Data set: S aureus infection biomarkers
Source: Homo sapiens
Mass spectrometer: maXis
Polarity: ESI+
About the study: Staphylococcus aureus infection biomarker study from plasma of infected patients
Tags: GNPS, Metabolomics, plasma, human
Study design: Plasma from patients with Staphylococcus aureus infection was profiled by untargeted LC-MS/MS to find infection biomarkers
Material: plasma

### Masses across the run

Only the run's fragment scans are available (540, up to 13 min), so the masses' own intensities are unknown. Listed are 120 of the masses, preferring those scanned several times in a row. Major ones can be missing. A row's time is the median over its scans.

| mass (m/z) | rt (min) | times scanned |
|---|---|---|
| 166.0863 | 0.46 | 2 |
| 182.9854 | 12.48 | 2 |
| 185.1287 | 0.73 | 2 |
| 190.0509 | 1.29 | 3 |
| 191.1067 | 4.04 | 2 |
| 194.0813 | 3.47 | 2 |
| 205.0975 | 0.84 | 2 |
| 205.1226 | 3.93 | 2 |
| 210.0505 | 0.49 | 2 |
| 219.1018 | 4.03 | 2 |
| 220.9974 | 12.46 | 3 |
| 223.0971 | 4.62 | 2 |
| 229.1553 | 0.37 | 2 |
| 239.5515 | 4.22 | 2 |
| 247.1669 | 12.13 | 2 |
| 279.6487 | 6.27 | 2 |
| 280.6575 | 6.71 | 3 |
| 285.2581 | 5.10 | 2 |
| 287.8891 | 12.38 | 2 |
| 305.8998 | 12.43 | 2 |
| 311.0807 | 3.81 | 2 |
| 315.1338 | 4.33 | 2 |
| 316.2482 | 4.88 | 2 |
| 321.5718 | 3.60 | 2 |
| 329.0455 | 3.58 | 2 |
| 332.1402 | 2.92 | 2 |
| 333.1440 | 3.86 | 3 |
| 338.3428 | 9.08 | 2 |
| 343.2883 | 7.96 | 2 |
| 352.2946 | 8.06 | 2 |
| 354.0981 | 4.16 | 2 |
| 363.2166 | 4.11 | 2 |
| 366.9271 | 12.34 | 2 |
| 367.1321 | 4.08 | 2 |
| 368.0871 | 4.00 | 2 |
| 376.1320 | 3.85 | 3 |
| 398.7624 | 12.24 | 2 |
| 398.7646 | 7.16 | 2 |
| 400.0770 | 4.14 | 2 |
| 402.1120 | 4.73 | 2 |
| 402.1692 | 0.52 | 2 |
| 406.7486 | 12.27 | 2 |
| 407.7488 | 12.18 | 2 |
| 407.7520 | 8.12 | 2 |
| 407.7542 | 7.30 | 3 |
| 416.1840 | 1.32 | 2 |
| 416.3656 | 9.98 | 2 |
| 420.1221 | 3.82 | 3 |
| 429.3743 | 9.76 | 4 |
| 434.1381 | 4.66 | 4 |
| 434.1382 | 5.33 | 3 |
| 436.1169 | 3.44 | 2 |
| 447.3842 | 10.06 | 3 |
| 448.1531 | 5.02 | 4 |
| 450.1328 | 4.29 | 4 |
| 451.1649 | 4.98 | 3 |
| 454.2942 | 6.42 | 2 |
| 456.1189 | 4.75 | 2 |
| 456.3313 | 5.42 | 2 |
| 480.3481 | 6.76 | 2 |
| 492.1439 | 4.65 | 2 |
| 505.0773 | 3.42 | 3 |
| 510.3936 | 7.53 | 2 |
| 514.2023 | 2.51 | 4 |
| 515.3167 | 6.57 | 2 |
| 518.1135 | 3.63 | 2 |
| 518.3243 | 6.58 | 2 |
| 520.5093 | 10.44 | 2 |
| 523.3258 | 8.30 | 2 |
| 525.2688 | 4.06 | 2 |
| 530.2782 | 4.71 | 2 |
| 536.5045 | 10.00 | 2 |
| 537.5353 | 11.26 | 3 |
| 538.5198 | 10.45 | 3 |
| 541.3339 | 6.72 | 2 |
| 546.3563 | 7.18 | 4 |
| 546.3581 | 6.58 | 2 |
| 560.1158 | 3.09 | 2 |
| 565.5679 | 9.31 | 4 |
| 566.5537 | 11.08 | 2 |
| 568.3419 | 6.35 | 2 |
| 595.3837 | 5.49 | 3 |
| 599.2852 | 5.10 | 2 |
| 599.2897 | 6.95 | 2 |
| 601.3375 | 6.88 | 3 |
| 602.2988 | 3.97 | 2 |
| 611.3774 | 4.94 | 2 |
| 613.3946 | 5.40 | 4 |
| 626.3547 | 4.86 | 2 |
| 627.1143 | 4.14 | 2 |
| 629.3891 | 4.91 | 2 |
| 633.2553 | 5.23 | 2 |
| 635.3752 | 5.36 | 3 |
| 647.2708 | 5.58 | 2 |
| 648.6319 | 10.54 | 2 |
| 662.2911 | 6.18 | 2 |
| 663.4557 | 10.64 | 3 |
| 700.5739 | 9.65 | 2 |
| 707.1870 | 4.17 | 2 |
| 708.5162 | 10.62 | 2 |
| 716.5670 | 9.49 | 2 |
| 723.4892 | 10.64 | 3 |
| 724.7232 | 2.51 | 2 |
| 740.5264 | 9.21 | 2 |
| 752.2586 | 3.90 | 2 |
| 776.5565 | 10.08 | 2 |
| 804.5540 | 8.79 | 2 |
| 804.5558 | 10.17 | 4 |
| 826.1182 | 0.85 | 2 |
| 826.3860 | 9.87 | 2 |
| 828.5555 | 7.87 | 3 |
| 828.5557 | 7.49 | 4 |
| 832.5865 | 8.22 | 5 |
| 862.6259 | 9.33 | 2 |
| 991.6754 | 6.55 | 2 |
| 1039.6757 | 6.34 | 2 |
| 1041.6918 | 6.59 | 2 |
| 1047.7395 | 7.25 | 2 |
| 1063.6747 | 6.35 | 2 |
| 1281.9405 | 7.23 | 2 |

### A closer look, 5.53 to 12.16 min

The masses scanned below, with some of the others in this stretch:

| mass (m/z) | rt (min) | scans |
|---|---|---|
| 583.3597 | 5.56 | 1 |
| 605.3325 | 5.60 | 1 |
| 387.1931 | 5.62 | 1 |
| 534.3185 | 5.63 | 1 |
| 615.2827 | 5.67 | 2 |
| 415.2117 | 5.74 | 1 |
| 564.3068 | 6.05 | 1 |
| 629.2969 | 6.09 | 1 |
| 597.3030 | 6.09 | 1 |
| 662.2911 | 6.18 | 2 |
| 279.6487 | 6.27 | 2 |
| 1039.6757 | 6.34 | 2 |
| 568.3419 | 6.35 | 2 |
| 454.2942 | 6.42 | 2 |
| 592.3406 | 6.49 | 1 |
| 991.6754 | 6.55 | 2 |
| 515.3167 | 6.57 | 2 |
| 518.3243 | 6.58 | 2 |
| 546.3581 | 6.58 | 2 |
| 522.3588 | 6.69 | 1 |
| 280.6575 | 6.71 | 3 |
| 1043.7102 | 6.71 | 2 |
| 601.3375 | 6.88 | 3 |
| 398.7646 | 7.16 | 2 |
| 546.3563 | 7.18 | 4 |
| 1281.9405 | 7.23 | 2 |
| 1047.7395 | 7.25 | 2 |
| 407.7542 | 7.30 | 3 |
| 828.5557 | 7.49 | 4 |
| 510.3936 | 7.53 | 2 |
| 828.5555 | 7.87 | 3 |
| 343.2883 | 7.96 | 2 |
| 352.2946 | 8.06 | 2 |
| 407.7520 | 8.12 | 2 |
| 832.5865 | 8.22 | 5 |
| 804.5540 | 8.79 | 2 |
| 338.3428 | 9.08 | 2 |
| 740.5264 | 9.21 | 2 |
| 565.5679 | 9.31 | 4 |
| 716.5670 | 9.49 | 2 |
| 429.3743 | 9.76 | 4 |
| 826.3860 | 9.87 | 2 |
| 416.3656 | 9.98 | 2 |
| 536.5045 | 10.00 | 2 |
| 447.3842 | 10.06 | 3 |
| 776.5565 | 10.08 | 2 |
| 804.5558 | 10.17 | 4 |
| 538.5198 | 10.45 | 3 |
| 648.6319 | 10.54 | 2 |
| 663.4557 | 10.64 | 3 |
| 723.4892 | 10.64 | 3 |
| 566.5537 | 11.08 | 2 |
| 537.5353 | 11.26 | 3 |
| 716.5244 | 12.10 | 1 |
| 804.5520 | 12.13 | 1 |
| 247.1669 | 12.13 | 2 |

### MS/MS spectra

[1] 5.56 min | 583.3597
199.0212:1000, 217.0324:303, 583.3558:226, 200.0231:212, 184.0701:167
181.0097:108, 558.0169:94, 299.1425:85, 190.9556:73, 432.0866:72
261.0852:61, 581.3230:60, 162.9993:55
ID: Ion formula probably C33H52NaO7+. Estimated probability 0.66.
Fragment ions: 162.9993: C6H4NaO4+ | 181.0097: C6H6NaO5+ | 199.0212: C6H8NaO6+ | 217.0324: C6H10NaO7+ | 583.3558: C33H52NaO7+ precursor
Possible structures for C33H52O7 [M+Na]+ (probability): Vitamin D3 glucosiduronate, C=C1CCC(OC2OC(C(=O)O)C(O)C(O)C2O)CC1=CC=C1CCCC2(C)C1CCC2C(C)CCCC(C)C (16%) | CC(C)=CCCC(C)C1CCC2C3CC=C4CC(OC5OC(C(=O)O)C(O)C(O)C5O)CCC4(C)C3CCC12C (in silico) (4%) | other (80%)

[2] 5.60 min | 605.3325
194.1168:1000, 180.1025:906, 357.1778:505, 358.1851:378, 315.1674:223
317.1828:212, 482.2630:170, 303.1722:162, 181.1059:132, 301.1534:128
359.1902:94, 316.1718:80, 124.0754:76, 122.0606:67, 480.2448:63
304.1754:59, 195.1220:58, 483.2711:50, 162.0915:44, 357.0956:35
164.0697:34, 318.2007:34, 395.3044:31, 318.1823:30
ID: C34H45N4O6+; most likely C34H44N4O6 as [M+H]+. No structure assigned. Estimated probability 0.82.
Fragment ions: 122.0606: C7H8NO+ | 124.0754: C7H10NO+ | 162.0915: C10H12NO+ | 180.1025: C10H14NO2+ | 303.1722: C17H23N2O3+ | 315.1674: C13H23N4O5+ | 317.1828: C13H25N4O5+ | 357.1778: C15H25N4O6+ | 482.2630: C27H36N3O5+

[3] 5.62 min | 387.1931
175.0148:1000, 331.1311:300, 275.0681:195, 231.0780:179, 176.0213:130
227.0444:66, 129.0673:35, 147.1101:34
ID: Ion formula probably C19H32O6P+. Estimated probability 0.66.
Fragment ions: 175.0148: C6H8O4P+ | 231.0780: C10H16O4P+ | 275.0681: C11H16O6P+ | 331.1311: C15H24O6P+ (C4H8 lost)
Possible structures for C19H31O6P [M+H]+ (probability): CC(C)(C)c1ccc(OP2(=O)OCC(CO)(CO)CO2)c(C(C)(C)C)c1 (in silico) (18%) | other (82%)

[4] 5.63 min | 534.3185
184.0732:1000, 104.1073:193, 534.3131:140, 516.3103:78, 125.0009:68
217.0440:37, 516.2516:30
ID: Probably PC 18:2, C26H48NO8P, as [M+H]+. Estimated probability 0.86.
Fragment ions: 104.1073: C5H14NO+ | 125.0009: C2H6O4P+ | 184.0732: C5H15NO4P+ | 516.3103: C26H47NO7P+ (H2O lost)

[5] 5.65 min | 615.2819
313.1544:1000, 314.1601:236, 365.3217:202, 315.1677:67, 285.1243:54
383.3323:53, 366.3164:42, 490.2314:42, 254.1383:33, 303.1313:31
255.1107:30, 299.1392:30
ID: Ion formula probably C34H39N4O7+. Estimated probability 0.70.
Fragment ions: 285.1243: C16H17N2O3+ | 315.1677: C13H23N4O5+ | 490.2314: C28H32N3O5+

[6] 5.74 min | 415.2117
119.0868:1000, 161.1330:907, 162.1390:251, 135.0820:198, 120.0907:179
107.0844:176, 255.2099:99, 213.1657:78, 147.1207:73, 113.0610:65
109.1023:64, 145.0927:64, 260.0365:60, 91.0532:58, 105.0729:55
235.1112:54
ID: Ion formula probably C24H31O6+. Estimated probability 0.66.
Fragment ions: 91.0532: C7H7+ | 107.0844: C8H11+ | 109.1023: C8H13+ | 113.0610: C6H9O2+ | 119.0868: C9H11+ | 135.0820: C9H11O+ | 161.1330: C12H17+ | 213.1657: C16H21+ | 235.1112: C17H15O+ | 255.2099: C19H27+

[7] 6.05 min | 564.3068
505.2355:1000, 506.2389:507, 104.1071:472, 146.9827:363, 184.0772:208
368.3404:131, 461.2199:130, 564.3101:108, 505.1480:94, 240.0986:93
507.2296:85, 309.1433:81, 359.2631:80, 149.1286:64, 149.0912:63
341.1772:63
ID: Probably LPC 20:5, C28H48NO7P, as [M+Na]+. Estimated probability 0.71.
Fragment ions: 104.1071: C5H14NO+ | 146.9827: C2H5NaO4P+ | 184.0772: C12H10NO+ | 505.2355: C25H39NaO7P+ (C3H9N lost) | 564.3101: C28H48NNaO7P+ precursor

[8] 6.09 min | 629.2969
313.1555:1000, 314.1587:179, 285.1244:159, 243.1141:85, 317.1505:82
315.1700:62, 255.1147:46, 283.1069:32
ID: Ion formula probably C35H41N4O7+. Estimated probability 0.69. Likely class: Tetrapyrroles and derivatives.
Fragment ions: 243.1141: C14H15N2O2+ | 255.1147: C15H15N2O2+ | 285.1244: C16H17N2O3+ | 313.1555: C18H21N2O3+ | 317.1505: C17H21N2O4+

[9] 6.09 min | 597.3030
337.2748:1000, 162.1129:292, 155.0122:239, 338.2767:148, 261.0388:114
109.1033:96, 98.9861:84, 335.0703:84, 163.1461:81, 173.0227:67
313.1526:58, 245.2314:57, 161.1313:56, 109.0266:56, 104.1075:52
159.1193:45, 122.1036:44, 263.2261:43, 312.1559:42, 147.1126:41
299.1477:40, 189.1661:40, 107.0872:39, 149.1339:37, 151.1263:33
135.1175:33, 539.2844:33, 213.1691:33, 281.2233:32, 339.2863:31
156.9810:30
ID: Tentatively the lipid LPI 18:2 (C27H49O12P, [M+H]+). This scan alone may not settle the call. Estimated probability 0.58.
Fragment ions: 299.1477: C15H23O6+ | 313.1526: C12H25O9+ | 337.2748: C21H37O3+

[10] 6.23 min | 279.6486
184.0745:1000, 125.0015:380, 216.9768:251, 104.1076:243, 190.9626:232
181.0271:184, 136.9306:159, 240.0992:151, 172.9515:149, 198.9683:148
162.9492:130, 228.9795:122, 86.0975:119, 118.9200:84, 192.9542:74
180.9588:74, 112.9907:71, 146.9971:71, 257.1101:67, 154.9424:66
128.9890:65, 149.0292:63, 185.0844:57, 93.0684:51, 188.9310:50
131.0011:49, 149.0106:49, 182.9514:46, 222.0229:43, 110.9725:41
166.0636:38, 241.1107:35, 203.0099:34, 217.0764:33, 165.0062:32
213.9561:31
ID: No confident match or formula.

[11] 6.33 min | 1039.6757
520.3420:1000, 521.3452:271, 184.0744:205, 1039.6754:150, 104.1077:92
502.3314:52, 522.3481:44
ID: Ion formula probably C52H101N2O14P2+. Some main peaks are unassigned, so the spectrum may be mixed.

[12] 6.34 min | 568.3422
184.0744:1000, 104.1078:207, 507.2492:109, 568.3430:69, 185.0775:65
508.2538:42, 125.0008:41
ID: Probably LPC 22:6, C30H50NO7P, as [M+H]+. Estimated probability 0.86.
Fragment ions: 104.1078: C5H14NO+ | 125.0008: C2H6O4P+ | 184.0744: C5H15NO4P+ | 568.3430: C30H51NO7P+ precursor

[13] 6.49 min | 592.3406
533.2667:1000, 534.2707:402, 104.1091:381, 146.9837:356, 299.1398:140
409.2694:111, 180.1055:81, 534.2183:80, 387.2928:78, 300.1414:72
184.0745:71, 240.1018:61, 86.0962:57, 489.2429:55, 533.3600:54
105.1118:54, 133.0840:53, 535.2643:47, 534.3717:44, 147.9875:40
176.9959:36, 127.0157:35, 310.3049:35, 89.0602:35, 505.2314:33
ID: Tentatively the lipid LPC 22:5 (C30H52NO7P, [M+Na]+). Estimated probability 0.54.
Fragment ions: 86.0962: C5H12N+ | 387.2928: C25H39O3+ | 533.2667: C27H43NaO7P+ (C3H9N lost)

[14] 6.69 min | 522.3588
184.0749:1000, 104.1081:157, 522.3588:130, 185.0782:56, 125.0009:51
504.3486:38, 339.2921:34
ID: LPC 18:1, C26H52NO7P, [M+H]+; lysophosphatidylcholine by its class-specific fragments.
Fragment ions: 104.1081: C5H14NO+ | 125.0009: C2H6O4P+ | 522.3588: C26H53NO7P+ precursor

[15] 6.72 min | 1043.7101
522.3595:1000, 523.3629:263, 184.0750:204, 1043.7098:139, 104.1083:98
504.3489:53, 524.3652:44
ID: Appears at about the same time as scan 14, and the two masses fit one molecule, C26H52NO7P, as [M+H]+ there and [2M+H]+ here. That would make the ion C52H105N2O14P2+.

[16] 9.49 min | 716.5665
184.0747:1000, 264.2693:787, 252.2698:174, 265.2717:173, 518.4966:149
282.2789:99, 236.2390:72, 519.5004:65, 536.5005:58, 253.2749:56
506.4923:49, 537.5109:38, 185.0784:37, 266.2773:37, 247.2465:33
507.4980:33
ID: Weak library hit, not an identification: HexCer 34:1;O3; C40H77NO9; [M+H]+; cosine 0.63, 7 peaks. Ranked ion formulas (unconfirmed): C40H78NO9+ 0.38.

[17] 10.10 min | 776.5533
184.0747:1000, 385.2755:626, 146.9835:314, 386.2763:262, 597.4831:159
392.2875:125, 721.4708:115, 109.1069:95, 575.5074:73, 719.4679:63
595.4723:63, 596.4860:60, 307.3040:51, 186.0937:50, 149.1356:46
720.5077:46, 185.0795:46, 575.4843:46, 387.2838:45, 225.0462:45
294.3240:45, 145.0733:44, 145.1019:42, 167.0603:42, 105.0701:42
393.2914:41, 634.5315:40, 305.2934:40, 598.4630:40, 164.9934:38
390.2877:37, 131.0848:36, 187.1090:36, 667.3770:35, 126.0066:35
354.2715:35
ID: Ion formula probably C45H79NO7P+. Estimated probability 0.63. Likely class: Glycerophospholipids.
Fragment ions: 105.0701: C8H9+ | 145.1019: C11H13+ | 146.9835: C4H4O4P+ | 186.0937: C12H12NO+ | 575.5074: C37H67O4+ | 634.5315: C39H73NO3P+

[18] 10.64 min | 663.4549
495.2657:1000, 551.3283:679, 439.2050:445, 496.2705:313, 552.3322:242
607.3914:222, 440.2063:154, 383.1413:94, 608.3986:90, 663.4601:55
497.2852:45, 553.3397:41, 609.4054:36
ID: Putatively Tris(2,4-di-tert-butylphenyl)phosphate (C42H63O4P, [M+H]+): CC(C)(C)c1ccc(OP(=O)(Oc2ccc(C(C)(C)C)cc2C(C)(C)C)Oc2ccc(C(C)(C)C)cc2C(C)(C)C)c(C(C)(C)C)c1.
Fragment ions: 383.1413: C22H24O4P+ | 439.2050: C26H32O4P+ | 495.2657: C30H40O4P+ | 551.3283: C34H48O4P+ | 607.3914: C38H56O4P+ (C4H8 lost) | 663.4601: C42H64O4P+ precursor

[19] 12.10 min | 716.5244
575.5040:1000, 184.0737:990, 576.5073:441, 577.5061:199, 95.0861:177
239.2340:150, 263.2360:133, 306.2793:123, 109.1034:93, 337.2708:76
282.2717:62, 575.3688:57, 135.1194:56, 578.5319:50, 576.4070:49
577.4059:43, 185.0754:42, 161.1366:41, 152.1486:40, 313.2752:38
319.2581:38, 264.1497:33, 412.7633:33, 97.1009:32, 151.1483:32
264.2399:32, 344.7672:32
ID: Composition C39H75NO8P+; not identified further. Estimated probability 1.00. Likely class: Glycerophospholipids.
Fragment ions: 95.0861: C7H11+ | 184.0737: C5H15NO4P+ | 263.2360: C18H31O+ | 306.2793: C20H36NO+ | 575.3688: C30H56O8P+ | 575.5040: C37H67O4+ | 576.4070: C30H59NO7P+

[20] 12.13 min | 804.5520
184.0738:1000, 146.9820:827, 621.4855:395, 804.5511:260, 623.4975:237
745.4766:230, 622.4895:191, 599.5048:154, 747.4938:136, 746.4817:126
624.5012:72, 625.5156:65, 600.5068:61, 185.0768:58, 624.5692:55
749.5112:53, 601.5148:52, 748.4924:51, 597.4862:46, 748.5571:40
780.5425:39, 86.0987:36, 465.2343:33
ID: Composition C44H80NNaO8P+; not identified further. Estimated probability 0.98. Likely class: Glycerophospholipids.
Fragment ions: 146.9820: C2H5NaO4P+ | 745.4766: C41H71NaO8P+ (C3H9N lost) | 746.4817: C40H70NNaO8P+ (C4H10 lost) | 747.4938: C41H73NaO8P+ (C3H7N lost) | 748.4924: C40H72NNaO8P+ (C4H8 lost) | 804.5511: C44H80NNaO8P+ precursor

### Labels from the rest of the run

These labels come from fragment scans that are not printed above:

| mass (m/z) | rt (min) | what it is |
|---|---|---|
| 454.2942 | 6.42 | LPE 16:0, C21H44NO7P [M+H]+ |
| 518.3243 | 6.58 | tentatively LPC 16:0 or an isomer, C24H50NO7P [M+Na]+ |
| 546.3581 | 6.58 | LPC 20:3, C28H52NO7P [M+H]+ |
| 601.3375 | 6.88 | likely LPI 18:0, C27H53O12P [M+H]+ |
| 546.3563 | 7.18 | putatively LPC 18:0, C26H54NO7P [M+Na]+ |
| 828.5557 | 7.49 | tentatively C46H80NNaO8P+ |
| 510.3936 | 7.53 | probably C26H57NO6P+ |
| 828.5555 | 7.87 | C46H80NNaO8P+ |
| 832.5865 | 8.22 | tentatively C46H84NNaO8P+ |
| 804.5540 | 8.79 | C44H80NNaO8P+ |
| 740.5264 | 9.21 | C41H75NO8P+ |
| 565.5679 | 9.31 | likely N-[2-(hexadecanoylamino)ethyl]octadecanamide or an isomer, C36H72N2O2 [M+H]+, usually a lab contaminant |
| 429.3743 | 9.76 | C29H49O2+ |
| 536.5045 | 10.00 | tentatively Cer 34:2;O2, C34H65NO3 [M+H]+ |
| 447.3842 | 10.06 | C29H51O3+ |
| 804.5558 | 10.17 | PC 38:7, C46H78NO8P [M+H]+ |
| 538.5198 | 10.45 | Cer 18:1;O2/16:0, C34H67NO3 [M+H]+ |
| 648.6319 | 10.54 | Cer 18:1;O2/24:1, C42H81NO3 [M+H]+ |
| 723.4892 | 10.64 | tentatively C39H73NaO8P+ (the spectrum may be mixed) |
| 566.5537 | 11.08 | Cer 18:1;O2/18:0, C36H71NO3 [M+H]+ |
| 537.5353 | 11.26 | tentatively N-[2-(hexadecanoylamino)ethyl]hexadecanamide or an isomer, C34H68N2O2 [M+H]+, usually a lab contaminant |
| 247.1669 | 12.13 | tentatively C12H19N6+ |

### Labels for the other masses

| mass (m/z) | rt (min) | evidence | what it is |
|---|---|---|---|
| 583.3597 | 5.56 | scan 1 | tentatively C33H52NaO7+ |
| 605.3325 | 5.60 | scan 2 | probably C34H44N4O6 [M+H]+ |
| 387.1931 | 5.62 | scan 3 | tentatively C19H32O6P+ |
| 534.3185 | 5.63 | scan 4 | likely PC 18:2, C26H48NO8P [M+H]+ |
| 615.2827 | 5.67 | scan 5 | tentatively C34H39N4O7+ |
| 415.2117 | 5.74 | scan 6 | tentatively C24H31O6+ |
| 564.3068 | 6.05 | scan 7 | likely LPC 20:5, C28H48NO7P [M+Na]+ |
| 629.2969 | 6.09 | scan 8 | tentatively C35H41N4O7+ |
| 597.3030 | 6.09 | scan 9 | tentatively LPI 18:2, C27H49O12P [M+H]+ |
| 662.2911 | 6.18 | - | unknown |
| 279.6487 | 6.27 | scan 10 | unknown |
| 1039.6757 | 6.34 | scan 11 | tentatively C52H101N2O14P2+ (the spectrum may be mixed) |
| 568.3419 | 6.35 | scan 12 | likely LPC 22:6, C30H50NO7P [M+H]+ |
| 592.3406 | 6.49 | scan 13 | tentatively LPC 22:5, C30H52NO7P [M+Na]+ |
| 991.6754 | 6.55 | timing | probably [2M+H]+ of the molecule that gives 518.3243 (tentatively LPC 16:0 or an isomer) |
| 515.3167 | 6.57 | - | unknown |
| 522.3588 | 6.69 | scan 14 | LPC 18:1, C26H52NO7P [M+H]+ |
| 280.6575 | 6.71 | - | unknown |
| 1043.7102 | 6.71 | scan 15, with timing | probably [2M+H]+ of the molecule that gives 522.3588 (LPC 18:1) |
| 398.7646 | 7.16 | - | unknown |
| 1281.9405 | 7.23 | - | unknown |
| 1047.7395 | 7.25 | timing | probably [2M+H]+ of the molecule that gives 546.3563 (putatively LPC 18:0) |
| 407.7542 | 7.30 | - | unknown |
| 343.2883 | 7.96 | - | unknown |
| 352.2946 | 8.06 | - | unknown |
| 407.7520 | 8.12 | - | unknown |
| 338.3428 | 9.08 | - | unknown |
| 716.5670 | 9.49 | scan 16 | unknown |
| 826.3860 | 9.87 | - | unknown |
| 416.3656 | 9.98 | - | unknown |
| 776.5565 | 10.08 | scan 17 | tentatively C45H79NO7P+ |
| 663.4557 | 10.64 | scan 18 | putatively Tris(2,4-di-tert-butylphenyl)phosphate, C42H63O4P [M+H]+, usually a lab contaminant |
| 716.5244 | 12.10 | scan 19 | C39H75NO8P+ |
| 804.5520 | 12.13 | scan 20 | C44H80NNaO8P+ |

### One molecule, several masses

- At 6.58 min, 2 masses probably come from one molecule, tentatively LPC 16:0 or an isomer (C24H50NO7P): 518.3243 [M+Na]+ and 991.6754 [2M+H]+.
- At 6.69 min, 2 masses probably come from one molecule, LPC 18:1 (C26H52NO7P): 522.3588 [M+H]+ and 1043.7102 [2M+H]+.
- At 7.18 min, 2 masses probably come from one molecule, putatively LPC 18:0 (C26H54NO7P): 546.3563 [M+Na]+ and 1047.7395 [2M+H]+.